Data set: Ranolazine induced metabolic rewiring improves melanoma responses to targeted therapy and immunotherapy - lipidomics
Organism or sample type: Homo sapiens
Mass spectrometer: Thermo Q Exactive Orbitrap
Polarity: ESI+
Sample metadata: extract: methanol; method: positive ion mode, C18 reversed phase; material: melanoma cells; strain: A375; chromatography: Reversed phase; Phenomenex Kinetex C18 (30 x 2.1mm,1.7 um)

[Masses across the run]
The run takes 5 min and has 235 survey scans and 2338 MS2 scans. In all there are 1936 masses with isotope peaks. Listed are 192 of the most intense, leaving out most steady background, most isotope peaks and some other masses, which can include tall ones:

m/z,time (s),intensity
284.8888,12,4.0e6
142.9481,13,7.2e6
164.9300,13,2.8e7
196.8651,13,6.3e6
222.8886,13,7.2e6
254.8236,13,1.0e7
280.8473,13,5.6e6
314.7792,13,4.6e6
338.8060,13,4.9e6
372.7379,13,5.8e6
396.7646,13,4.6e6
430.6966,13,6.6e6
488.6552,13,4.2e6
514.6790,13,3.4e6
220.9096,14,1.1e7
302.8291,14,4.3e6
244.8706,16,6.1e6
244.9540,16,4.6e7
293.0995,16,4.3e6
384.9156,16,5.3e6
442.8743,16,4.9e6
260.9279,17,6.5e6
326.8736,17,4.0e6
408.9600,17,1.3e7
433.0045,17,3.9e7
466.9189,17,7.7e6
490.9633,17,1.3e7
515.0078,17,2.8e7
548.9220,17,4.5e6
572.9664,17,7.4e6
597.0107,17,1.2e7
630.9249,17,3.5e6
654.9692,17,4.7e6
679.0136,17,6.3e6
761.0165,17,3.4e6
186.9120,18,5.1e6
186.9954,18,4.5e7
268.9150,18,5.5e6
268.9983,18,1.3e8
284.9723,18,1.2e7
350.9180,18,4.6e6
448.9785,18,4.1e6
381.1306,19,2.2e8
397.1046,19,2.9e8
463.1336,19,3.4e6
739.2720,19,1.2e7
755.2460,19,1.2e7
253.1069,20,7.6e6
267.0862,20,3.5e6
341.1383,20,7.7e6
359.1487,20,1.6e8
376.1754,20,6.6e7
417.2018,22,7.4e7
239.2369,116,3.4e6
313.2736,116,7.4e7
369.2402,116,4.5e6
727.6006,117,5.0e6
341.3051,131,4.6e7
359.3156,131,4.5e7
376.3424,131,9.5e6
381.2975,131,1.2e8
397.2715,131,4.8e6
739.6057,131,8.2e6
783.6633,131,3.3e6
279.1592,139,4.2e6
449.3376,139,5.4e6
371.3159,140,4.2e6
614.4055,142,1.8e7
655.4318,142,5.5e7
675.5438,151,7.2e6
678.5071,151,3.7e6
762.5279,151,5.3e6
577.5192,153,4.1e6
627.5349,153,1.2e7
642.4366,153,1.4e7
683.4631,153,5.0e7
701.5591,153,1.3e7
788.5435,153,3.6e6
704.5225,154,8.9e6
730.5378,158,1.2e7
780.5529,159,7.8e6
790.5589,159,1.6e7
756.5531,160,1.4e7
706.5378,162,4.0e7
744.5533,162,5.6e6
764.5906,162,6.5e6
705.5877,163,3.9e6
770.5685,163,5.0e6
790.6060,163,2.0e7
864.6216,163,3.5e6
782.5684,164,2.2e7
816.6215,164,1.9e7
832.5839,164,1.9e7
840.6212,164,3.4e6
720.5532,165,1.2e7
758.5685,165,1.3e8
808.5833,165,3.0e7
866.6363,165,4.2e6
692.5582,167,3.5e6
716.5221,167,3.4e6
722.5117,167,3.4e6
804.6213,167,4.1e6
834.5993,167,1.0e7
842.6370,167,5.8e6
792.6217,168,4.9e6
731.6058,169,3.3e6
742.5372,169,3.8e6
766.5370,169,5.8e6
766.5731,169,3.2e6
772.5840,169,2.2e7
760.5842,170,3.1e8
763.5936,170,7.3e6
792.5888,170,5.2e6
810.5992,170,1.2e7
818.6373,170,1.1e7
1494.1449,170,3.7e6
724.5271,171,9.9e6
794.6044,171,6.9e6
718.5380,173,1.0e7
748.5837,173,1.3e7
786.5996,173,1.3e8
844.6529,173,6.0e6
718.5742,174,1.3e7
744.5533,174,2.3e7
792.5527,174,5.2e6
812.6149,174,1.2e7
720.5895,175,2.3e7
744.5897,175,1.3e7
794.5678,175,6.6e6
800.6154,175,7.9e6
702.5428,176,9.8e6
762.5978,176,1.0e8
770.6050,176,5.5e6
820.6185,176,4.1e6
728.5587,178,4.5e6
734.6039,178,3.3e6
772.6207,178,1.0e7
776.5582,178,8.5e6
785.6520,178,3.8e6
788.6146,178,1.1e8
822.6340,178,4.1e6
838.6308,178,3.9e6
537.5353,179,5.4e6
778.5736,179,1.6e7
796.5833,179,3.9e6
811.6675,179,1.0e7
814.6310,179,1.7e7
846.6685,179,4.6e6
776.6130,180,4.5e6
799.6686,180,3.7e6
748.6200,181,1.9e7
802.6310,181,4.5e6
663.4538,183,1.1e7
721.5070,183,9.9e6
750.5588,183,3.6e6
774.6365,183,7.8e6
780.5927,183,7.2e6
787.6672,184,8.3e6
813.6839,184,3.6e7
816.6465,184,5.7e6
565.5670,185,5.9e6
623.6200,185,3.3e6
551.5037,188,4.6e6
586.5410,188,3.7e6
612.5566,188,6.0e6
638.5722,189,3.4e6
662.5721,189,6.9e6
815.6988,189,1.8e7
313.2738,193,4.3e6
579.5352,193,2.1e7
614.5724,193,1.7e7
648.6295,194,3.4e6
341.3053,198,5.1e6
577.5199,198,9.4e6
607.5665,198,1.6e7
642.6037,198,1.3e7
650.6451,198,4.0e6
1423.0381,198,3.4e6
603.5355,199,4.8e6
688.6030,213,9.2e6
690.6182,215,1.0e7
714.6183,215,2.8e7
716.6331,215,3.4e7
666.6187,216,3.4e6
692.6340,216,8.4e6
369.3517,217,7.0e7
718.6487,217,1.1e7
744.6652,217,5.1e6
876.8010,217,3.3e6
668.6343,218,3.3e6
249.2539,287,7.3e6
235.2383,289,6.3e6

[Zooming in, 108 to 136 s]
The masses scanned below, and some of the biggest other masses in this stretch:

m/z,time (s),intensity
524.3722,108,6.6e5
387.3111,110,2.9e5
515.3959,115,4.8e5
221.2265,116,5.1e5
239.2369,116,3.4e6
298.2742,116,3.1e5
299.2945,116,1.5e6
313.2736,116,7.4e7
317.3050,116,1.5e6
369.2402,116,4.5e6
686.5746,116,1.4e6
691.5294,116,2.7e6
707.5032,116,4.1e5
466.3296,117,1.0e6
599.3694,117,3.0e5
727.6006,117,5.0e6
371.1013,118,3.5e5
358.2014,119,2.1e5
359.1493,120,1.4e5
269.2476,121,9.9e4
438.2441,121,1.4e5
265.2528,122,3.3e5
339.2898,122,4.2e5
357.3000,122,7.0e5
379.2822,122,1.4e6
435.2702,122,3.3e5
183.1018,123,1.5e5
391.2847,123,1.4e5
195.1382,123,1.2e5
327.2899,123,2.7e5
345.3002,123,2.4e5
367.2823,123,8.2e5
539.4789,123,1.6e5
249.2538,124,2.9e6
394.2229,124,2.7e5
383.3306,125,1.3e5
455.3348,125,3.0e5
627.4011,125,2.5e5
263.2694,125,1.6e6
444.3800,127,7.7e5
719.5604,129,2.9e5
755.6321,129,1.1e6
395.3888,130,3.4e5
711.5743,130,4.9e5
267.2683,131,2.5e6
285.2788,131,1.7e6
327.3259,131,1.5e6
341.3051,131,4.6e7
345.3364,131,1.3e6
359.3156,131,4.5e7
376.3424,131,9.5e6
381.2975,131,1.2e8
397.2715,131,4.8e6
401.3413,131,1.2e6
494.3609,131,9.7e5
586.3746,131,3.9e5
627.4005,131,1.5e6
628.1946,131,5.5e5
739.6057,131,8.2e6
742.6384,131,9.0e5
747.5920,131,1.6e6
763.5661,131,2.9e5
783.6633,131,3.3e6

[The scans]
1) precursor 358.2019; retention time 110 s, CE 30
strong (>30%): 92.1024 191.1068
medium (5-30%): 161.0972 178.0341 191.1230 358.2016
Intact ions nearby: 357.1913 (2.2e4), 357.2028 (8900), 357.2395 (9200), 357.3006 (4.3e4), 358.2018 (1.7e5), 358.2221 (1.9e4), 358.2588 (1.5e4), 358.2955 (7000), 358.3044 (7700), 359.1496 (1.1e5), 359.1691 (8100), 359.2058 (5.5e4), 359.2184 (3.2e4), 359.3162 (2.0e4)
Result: [M+NH4]+ of C21H24O4; probably Bisphenol A diglycidyl ether, CC(C)(c1ccc(OCC2CO2)cc1)c1ccc(OCC2CO2)cc1 or a near isomer. (p = 0.84). Likely class: Benzene and substituted derivatives.
Fragment ions: 358.2016 C21H28NO4+ (precursor); 191.1068 C12H15O2+; 161.0972 C11H13O+
Candidates for C21H24O4 [M+NH4]+, with the chance of each: Bisphenol A diglycidyl ether, CC(C)(c1ccc(OCC2CO2)cc1)c1ccc(OCC2CO2)cc1 48%; CC(C)(c1ccc(OC=CCO)cc1)c1ccc(OCC2CO2)cc1 (in silico) 3%; other 49%

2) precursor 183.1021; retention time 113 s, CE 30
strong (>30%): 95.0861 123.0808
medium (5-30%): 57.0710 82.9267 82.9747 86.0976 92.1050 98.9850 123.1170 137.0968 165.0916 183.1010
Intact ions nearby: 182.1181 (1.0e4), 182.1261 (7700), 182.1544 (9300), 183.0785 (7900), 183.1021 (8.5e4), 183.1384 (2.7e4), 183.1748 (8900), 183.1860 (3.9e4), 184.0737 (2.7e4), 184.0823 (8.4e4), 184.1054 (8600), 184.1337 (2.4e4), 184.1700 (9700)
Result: Mass differences fit C2H4O2 to 123.0808. By mass alone: 137.0968 C9H13O+, 123.1170 C9H15+, 123.0808 C8H11O+, 95.0861 C7H11+. No formula scored well. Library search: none. The spectrum may be mixed.

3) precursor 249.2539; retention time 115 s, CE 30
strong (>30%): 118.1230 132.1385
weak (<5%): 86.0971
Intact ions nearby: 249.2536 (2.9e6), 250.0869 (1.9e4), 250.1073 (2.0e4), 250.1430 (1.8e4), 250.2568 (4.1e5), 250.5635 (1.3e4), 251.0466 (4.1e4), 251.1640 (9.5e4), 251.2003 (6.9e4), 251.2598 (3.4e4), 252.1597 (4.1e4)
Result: By mass alone: 132.1385 C7H18NO+, 118.1230 C6H16NO+. No formula scored well. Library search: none.

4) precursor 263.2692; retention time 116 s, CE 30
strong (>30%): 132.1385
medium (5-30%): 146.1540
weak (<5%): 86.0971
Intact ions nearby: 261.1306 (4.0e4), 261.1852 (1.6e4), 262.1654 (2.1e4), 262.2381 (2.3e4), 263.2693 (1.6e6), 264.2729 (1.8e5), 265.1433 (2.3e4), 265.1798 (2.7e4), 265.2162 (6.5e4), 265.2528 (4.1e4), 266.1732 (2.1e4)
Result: Best ion formula, uncertain: C14H35N2O2+. A better scan would help confirm this. (p = 0.82).
Fragment ions: 146.1540 C8H20NO+; 132.1385 C7H18NO+

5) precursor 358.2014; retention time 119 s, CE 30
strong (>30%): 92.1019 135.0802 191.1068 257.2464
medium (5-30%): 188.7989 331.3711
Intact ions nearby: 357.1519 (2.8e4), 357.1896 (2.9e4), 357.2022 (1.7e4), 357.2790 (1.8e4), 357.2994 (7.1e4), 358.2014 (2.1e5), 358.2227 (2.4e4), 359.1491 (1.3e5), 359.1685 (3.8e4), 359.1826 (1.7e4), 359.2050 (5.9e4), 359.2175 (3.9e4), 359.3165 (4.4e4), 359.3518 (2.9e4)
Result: Composition C21H28NO4+; not identified further. A better scan would help confirm this. Much of the strong signal is not assigned to this ion.

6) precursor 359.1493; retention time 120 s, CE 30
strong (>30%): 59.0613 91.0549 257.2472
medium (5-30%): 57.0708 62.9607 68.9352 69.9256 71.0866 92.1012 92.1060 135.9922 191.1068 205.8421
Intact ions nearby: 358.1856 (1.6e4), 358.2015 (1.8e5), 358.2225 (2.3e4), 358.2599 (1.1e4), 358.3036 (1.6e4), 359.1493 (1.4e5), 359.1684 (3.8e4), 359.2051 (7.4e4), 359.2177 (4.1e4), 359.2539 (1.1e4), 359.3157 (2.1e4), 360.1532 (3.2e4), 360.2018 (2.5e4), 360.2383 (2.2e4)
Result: By mass alone: 91.0549 C7H7+, 59.0613 C2H7N2+, 57.0708 C4H9+. No formula scored well. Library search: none. The spectrum may be mixed.

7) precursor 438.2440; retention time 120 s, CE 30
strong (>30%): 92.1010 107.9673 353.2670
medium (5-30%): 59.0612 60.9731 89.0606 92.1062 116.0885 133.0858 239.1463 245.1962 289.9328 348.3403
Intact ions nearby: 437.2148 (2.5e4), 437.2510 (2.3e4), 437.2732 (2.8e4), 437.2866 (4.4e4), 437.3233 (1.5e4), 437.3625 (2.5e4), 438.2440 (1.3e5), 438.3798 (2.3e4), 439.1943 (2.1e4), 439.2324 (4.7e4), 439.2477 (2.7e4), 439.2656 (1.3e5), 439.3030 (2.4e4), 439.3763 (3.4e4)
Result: By mass alone: 89.0606 C4H9O2+, 59.0612 C2H7N2+. No formula scored well. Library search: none.

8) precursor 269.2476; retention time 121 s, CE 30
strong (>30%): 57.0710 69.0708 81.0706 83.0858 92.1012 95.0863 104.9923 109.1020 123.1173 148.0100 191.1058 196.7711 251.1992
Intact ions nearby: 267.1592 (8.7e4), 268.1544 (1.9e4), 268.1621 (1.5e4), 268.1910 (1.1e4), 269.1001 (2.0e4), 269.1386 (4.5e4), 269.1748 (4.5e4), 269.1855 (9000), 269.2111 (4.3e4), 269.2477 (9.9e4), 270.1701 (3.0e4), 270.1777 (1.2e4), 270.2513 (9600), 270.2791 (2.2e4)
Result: A weak lead: FA 17:1, C17H32O2, [M+H]+. A better scan would help confirm this. (p = 0.56) The spectrum may be mixed.
Fragment ions: 123.1173 C9H15+; 109.1020 C8H13+; 95.0863 C7H11+; 83.0858 C6H11+; 81.0706 C6H9+; 69.0708 C5H9+; 57.0710 C4H9+

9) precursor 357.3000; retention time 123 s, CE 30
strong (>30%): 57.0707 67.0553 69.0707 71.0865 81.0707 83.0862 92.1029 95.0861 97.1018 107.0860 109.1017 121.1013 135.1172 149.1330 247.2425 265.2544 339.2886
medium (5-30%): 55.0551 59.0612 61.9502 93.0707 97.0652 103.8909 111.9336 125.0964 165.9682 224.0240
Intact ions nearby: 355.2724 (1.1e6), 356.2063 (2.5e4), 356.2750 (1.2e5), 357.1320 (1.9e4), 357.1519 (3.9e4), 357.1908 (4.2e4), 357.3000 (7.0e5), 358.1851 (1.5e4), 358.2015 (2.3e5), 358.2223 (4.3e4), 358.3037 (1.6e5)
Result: [M+H]+ of MG 18:1, C21H40O4. (p = 0.94).
Fragment ions: 265.2544 C18H33O+ (loss of C3H8O3); 247.2425 C18H31+; 149.1330 C11H17+; 135.1172 C10H15+; 125.0964 C8H13O+; 121.1013 C9H13+; 109.1017 C8H13+; 107.0860 C8H11+; 97.1018 C7H13+; 97.0652 C6H9O+; 95.0861 C7H11+; 93.0707 C7H9+; 83.0862 C6H11+; 81.0707 C6H9+; 71.0865 C5H11+; 69.0707 C5H9+; 67.0553 C5H7+; 57.0707 C4H9+; 55.0551 C4H7+

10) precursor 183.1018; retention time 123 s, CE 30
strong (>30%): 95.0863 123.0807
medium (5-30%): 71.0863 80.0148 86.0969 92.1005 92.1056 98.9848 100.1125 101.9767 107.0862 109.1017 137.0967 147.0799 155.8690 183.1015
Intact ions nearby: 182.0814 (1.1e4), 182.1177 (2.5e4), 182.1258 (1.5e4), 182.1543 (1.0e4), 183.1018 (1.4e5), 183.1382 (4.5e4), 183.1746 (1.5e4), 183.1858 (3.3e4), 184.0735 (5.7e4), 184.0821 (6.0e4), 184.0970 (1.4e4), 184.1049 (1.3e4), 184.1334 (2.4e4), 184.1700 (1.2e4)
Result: Likely formula C10H14O3 ([M+H]+, ion C10H15O3+). (p = 0.83).
Fragment ions: 183.1015 C10H15O3+ (precursor); 137.0967 C9H13O+ (loss of CH2O2); 123.0807 C8H11O+ (loss of C2H4O2); 109.1017 C8H13+ (loss of C2H2O3); 107.0862 C8H11+ (loss of C2H4O3); 95.0863 C7H11+ (loss of C3H4O3); 71.0863 C5H11+

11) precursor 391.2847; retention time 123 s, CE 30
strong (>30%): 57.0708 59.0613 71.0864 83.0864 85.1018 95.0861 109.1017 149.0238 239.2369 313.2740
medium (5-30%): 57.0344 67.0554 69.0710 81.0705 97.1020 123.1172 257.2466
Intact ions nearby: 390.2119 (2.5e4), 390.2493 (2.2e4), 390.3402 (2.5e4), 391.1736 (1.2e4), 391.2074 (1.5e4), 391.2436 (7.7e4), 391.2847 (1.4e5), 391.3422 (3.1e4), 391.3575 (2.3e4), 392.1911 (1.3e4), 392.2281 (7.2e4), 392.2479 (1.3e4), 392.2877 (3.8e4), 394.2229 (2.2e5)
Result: Best ion formula, uncertain: C24H39O4+. (p = 0.70) The spectrum may be mixed.
Fragment ions: 149.0238 C8H5O3+; 123.1172 C9H15+; 109.1017 C8H13+; 97.1020 C7H13+; 95.0861 C7H11+; 85.1018 C6H13+; 83.0864 C6H11+; 81.0705 C6H9+; 71.0864 C5H11+; 69.0710 C5H9+; 67.0554 C5H7+; 57.0708 C4H9+; 57.0344 C3H5O+

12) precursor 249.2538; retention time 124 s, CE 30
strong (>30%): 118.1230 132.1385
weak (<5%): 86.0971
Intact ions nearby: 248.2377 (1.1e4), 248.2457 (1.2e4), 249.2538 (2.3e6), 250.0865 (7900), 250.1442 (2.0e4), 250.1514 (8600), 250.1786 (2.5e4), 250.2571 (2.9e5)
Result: By mass alone: 132.1385 C7H18NO+, 118.1230 C6H16NO+. No formula scored well. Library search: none.

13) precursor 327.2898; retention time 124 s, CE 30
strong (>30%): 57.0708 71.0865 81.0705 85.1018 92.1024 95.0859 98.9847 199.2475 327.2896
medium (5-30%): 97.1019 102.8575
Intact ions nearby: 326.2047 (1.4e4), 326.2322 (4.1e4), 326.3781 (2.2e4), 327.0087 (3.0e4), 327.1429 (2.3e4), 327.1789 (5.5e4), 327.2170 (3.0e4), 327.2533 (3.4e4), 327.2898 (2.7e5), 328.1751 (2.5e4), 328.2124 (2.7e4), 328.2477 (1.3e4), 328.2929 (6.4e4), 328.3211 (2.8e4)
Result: Best ion formula, uncertain: C20H39O3+. A better scan would help confirm this. (p = 0.78).
Fragment ions: 327.2896 C20H39O3+ (precursor); 97.1019 C7H13+; 95.0859 C7H11+; 85.1018 C6H13+; 81.0705 C6H9+; 71.0865 C5H11+; 57.0708 C4H9+

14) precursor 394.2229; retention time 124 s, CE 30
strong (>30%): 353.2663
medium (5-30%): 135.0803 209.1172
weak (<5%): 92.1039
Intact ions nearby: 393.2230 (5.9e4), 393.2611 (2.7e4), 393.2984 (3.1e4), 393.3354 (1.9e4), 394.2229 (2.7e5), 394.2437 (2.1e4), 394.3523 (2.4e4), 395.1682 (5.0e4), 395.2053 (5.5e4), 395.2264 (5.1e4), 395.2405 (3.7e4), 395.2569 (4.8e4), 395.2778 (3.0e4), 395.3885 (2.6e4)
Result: Composition C21H32NO6+; not identified further. A better scan would help confirm this. Much of the strong signal is not assigned to this ion.

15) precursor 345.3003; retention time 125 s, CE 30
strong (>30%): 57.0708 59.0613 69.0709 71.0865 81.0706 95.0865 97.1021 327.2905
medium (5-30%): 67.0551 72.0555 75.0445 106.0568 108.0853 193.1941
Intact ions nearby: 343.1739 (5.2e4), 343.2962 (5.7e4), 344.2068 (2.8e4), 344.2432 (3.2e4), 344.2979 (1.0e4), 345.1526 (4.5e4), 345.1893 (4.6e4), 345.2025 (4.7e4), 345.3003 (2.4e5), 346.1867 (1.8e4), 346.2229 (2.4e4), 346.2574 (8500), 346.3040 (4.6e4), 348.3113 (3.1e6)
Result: Composition C20H41O4+; not identified further. (p = 0.91).
Fragment ions: 327.2905 C20H39O3+ (loss of H2O); 97.1021 C7H13+; 95.0865 C7H11+; 81.0706 C6H9+; 75.0445 C3H7O2+; 71.0865 C5H11+; 69.0709 C5H9+; 67.0551 C5H7+; 57.0708 C4H9+

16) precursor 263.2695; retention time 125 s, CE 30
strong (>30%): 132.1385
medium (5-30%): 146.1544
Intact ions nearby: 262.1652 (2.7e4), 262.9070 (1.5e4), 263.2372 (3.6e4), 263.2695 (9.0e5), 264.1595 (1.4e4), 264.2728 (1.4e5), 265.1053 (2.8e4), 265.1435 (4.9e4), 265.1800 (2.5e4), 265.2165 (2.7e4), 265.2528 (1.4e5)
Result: The ion at 132.1385 would be the monomer if this is a proton-bound dimer. By mass alone: 146.1544 C8H20NO+, 132.1385 C7H18NO+. No formula scored well. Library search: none.

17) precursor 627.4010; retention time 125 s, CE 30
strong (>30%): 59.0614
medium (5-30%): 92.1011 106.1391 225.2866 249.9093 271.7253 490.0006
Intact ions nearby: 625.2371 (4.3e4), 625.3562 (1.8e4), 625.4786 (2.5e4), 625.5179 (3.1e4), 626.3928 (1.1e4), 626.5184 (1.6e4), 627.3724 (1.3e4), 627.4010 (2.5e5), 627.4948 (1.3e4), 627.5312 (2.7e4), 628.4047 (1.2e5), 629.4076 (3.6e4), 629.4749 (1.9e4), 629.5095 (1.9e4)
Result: By mass alone: 59.0614 C2H7N2+. Ranked ion formulas (unconfirmed): C36H55N2O7+ 0.09. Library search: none.

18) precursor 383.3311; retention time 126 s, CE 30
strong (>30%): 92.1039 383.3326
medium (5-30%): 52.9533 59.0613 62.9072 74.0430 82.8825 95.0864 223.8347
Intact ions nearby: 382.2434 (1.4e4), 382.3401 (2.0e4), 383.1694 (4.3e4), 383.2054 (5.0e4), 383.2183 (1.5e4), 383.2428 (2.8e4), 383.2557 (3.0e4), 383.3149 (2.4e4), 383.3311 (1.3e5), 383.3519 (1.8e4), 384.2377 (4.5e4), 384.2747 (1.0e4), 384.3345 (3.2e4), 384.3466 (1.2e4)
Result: Composition C27H43O+; not identified further. Another ion of the same compound would help confirm this. Much of the strong signal is not assigned to this ion. The spectrum may be mixed.

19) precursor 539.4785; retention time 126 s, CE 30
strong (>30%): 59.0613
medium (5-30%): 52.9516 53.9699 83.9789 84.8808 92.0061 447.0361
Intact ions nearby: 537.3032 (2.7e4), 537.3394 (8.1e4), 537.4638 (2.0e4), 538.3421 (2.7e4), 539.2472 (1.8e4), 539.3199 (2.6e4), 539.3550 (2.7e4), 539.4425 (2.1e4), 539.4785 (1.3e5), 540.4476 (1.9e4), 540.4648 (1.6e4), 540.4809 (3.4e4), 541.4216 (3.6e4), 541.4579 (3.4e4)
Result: By mass alone: 59.0613 C2H7N2+. Ranked ion formulas (unconfirmed): C32H63N2O4+ 0.27. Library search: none.

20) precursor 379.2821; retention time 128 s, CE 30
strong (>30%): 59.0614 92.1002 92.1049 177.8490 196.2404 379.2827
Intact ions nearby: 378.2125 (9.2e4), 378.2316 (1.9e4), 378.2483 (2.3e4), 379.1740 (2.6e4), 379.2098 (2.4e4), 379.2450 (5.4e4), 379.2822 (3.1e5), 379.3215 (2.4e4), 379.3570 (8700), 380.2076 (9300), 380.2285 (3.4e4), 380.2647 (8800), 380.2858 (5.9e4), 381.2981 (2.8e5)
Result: Appears at about the same time as scan 9, and the two masses fit one molecule, C21H40O4, as [M+H]+ there and [M+Na]+ here. That would make the ion C21H40NaO4+.

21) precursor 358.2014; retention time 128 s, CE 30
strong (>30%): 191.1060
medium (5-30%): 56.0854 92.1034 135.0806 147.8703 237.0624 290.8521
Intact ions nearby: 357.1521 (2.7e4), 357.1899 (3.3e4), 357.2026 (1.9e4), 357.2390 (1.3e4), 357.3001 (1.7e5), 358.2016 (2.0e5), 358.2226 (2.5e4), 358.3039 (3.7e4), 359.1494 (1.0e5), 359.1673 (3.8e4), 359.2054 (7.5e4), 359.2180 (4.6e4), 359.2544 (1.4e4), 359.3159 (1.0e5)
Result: Composition C21H28NO4+; not identified further. A better scan would help confirm this.

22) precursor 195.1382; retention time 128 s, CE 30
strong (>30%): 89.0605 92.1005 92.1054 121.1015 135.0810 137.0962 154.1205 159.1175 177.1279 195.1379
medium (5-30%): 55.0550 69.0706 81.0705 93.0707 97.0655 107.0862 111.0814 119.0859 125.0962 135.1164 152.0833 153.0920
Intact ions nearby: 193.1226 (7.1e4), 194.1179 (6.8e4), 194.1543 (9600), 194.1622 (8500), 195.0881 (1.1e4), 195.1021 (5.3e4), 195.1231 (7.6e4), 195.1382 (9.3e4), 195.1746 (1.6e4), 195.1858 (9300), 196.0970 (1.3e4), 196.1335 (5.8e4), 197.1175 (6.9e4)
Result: Likely formula C12H18O2 ([M+H]+, ion C12H19O2+). (p = 0.82) The spectrum may be mixed.
Fragment ions: 195.1379 C12H19O2+ (precursor); 177.1279 C12H17O+ (loss of H2O); 159.1175 C12H15+ (loss of 2 H2O); 153.0920 C9H13O2+ (loss of C3H6); 152.0833 C9H12O2+•; 137.0962 C9H13O+ (loss of C3H6O); 135.0810 C9H11O+ (loss of C3H8O); 125.0962 C8H13O+ (loss of C4H6O); 121.1015 C9H13+ (loss of C3H6O2); 119.0859 C9H11+ (loss of C3H8O2); 111.0814 C7H11O+ (loss of C5H8O); 107.0862 C8H11+ (loss of C4H8O2); 97.0655 C6H9O+ (loss of C6H10O); 93.0707 C7H9+; 81.0705 C6H9+; 69.0706 C5H9+; 55.0550 C4H7+
Candidates for C12H18O2 [M+H]+, with the chance of each: C=C(C)C1CC=C(C)C(OC(C)=O)C1 21%; other 79%

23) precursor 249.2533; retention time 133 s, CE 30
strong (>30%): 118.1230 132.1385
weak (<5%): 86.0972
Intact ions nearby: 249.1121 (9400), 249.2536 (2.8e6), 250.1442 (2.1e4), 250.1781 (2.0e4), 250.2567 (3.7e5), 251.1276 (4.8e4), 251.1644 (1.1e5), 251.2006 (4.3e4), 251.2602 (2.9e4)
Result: By mass alone: 132.1385 C7H18NO+, 118.1230 C6H16NO+. No formula scored well. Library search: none.

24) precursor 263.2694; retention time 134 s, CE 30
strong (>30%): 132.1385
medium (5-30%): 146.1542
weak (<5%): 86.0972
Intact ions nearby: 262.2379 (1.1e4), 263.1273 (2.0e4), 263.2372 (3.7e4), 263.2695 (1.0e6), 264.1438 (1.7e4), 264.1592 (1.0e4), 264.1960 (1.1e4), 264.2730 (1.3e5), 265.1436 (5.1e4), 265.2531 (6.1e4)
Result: The ion at 132.1385 would be the monomer if this is a proton-bound dimer. By mass alone: 146.1542 C8H20NO+, 132.1385 C7H18NO+. No formula scored well. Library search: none.

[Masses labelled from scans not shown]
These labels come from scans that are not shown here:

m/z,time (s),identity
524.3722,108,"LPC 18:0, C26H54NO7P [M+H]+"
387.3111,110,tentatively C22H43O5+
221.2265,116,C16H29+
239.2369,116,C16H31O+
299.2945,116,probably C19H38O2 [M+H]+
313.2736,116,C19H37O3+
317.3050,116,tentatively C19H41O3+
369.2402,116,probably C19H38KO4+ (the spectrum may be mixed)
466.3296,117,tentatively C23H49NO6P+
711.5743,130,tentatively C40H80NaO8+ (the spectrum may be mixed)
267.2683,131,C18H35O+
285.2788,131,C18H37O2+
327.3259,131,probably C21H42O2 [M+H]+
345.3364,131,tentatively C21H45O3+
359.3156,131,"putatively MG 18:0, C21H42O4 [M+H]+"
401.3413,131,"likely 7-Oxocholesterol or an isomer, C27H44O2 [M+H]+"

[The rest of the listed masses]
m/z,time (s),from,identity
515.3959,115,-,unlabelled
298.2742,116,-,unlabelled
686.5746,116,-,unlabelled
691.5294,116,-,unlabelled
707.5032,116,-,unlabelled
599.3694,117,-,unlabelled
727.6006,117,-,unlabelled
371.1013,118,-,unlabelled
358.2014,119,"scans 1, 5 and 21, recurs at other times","likely Bisphenol A diglycidyl ether or an isomer, C21H24O4 [M+NH4]+, usually a lab contaminant (perhaps background, or a peak's tail)"
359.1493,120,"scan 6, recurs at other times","unlabelled (perhaps background, or a peak's tail)"
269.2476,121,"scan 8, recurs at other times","tentatively FA 17:1, C17H32O2 [M+H]+ (the spectrum may be mixed) (perhaps background, or a peak's tail)"
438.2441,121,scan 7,unlabelled
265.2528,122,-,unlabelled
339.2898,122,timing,probably [M+H-H2O]+ of the molecule that gives 357.3000 (MG 18:1)
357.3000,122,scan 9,"MG 18:1, C21H40O4 [M+H]+"
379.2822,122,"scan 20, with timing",probably [M+Na]+ of the molecule that gives 357.3000 (MG 18:1)
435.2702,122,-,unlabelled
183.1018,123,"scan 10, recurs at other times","probably C10H14O3 [M+H]+ (perhaps background, or a peak's tail)"
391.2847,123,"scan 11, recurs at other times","tentatively C24H39O4+ (the spectrum may be mixed) (perhaps background, or a peak's tail)"
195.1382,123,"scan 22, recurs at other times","probably C12H18O2 [M+H]+ (the spectrum may be mixed) (perhaps background, or a peak's tail)"
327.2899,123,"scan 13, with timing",probably [M+H-H2O]+ of the molecule that gives 345.3002 (C20H40O4)
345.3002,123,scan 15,"C20H41O4+, which with 367.2823 and 327.2899 fits [M+H]+ of C20H40O4"
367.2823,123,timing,probably [M+Na]+ of the molecule that gives 345.3002 (C20H40O4)
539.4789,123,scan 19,unlabelled
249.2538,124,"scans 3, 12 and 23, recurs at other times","unlabelled (perhaps background, or a peak's tail)"
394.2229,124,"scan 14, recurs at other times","probably C21H32NO6+ (the spectrum may be mixed) (perhaps background, or a peak's tail)"
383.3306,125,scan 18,probably C27H43O+ (the spectrum may be mixed)
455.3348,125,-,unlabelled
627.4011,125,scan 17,unlabelled
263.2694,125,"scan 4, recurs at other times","tentatively C14H35N2O2+ (perhaps background, or a peak's tail)"
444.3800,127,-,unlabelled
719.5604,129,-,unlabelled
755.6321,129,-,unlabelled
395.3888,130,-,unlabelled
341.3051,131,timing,probably [M+H-H2O]+ of the molecule that gives 359.3156 (putatively MG 18:0)
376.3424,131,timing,probably [M+NH4]+ of the molecule that gives 359.3156 (putatively MG 18:0)
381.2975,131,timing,probably [M+Na]+ of the molecule that gives 359.3156 (putatively MG 18:0)
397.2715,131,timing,probably [M+K]+ of the molecule that gives 359.3156 (putatively MG 18:0)
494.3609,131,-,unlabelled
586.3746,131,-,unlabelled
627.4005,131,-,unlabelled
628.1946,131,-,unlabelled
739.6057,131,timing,probably [2M+Na]+ of the molecule that gives 359.3156 (putatively MG 18:0)
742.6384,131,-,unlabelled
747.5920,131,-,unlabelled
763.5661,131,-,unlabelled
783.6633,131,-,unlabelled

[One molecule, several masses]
- At 122 s, 3 masses probably come from one molecule, MG 18:1 (C21H40O4): 357.3000 [M+H]+, 379.2822 [M+Na]+ and 339.2898 [M+H-H2O]+.
- At 123 s, 3 masses probably come from one molecule, C20H40O4: 345.3002 [M+H]+, 367.2823 [M+Na]+ and 327.2899 [M+H-H2O]+.
- At 131 s, 6 masses probably come from one molecule, putatively MG 18:0 (C21H42O4): 359.3156 [M+H]+, 381.2975 [M+Na]+, 376.3424 [M+NH4]+, 397.2715 [M+K]+, 341.3051 [M+H-H2O]+ and 739.6057 [2M+Na]+.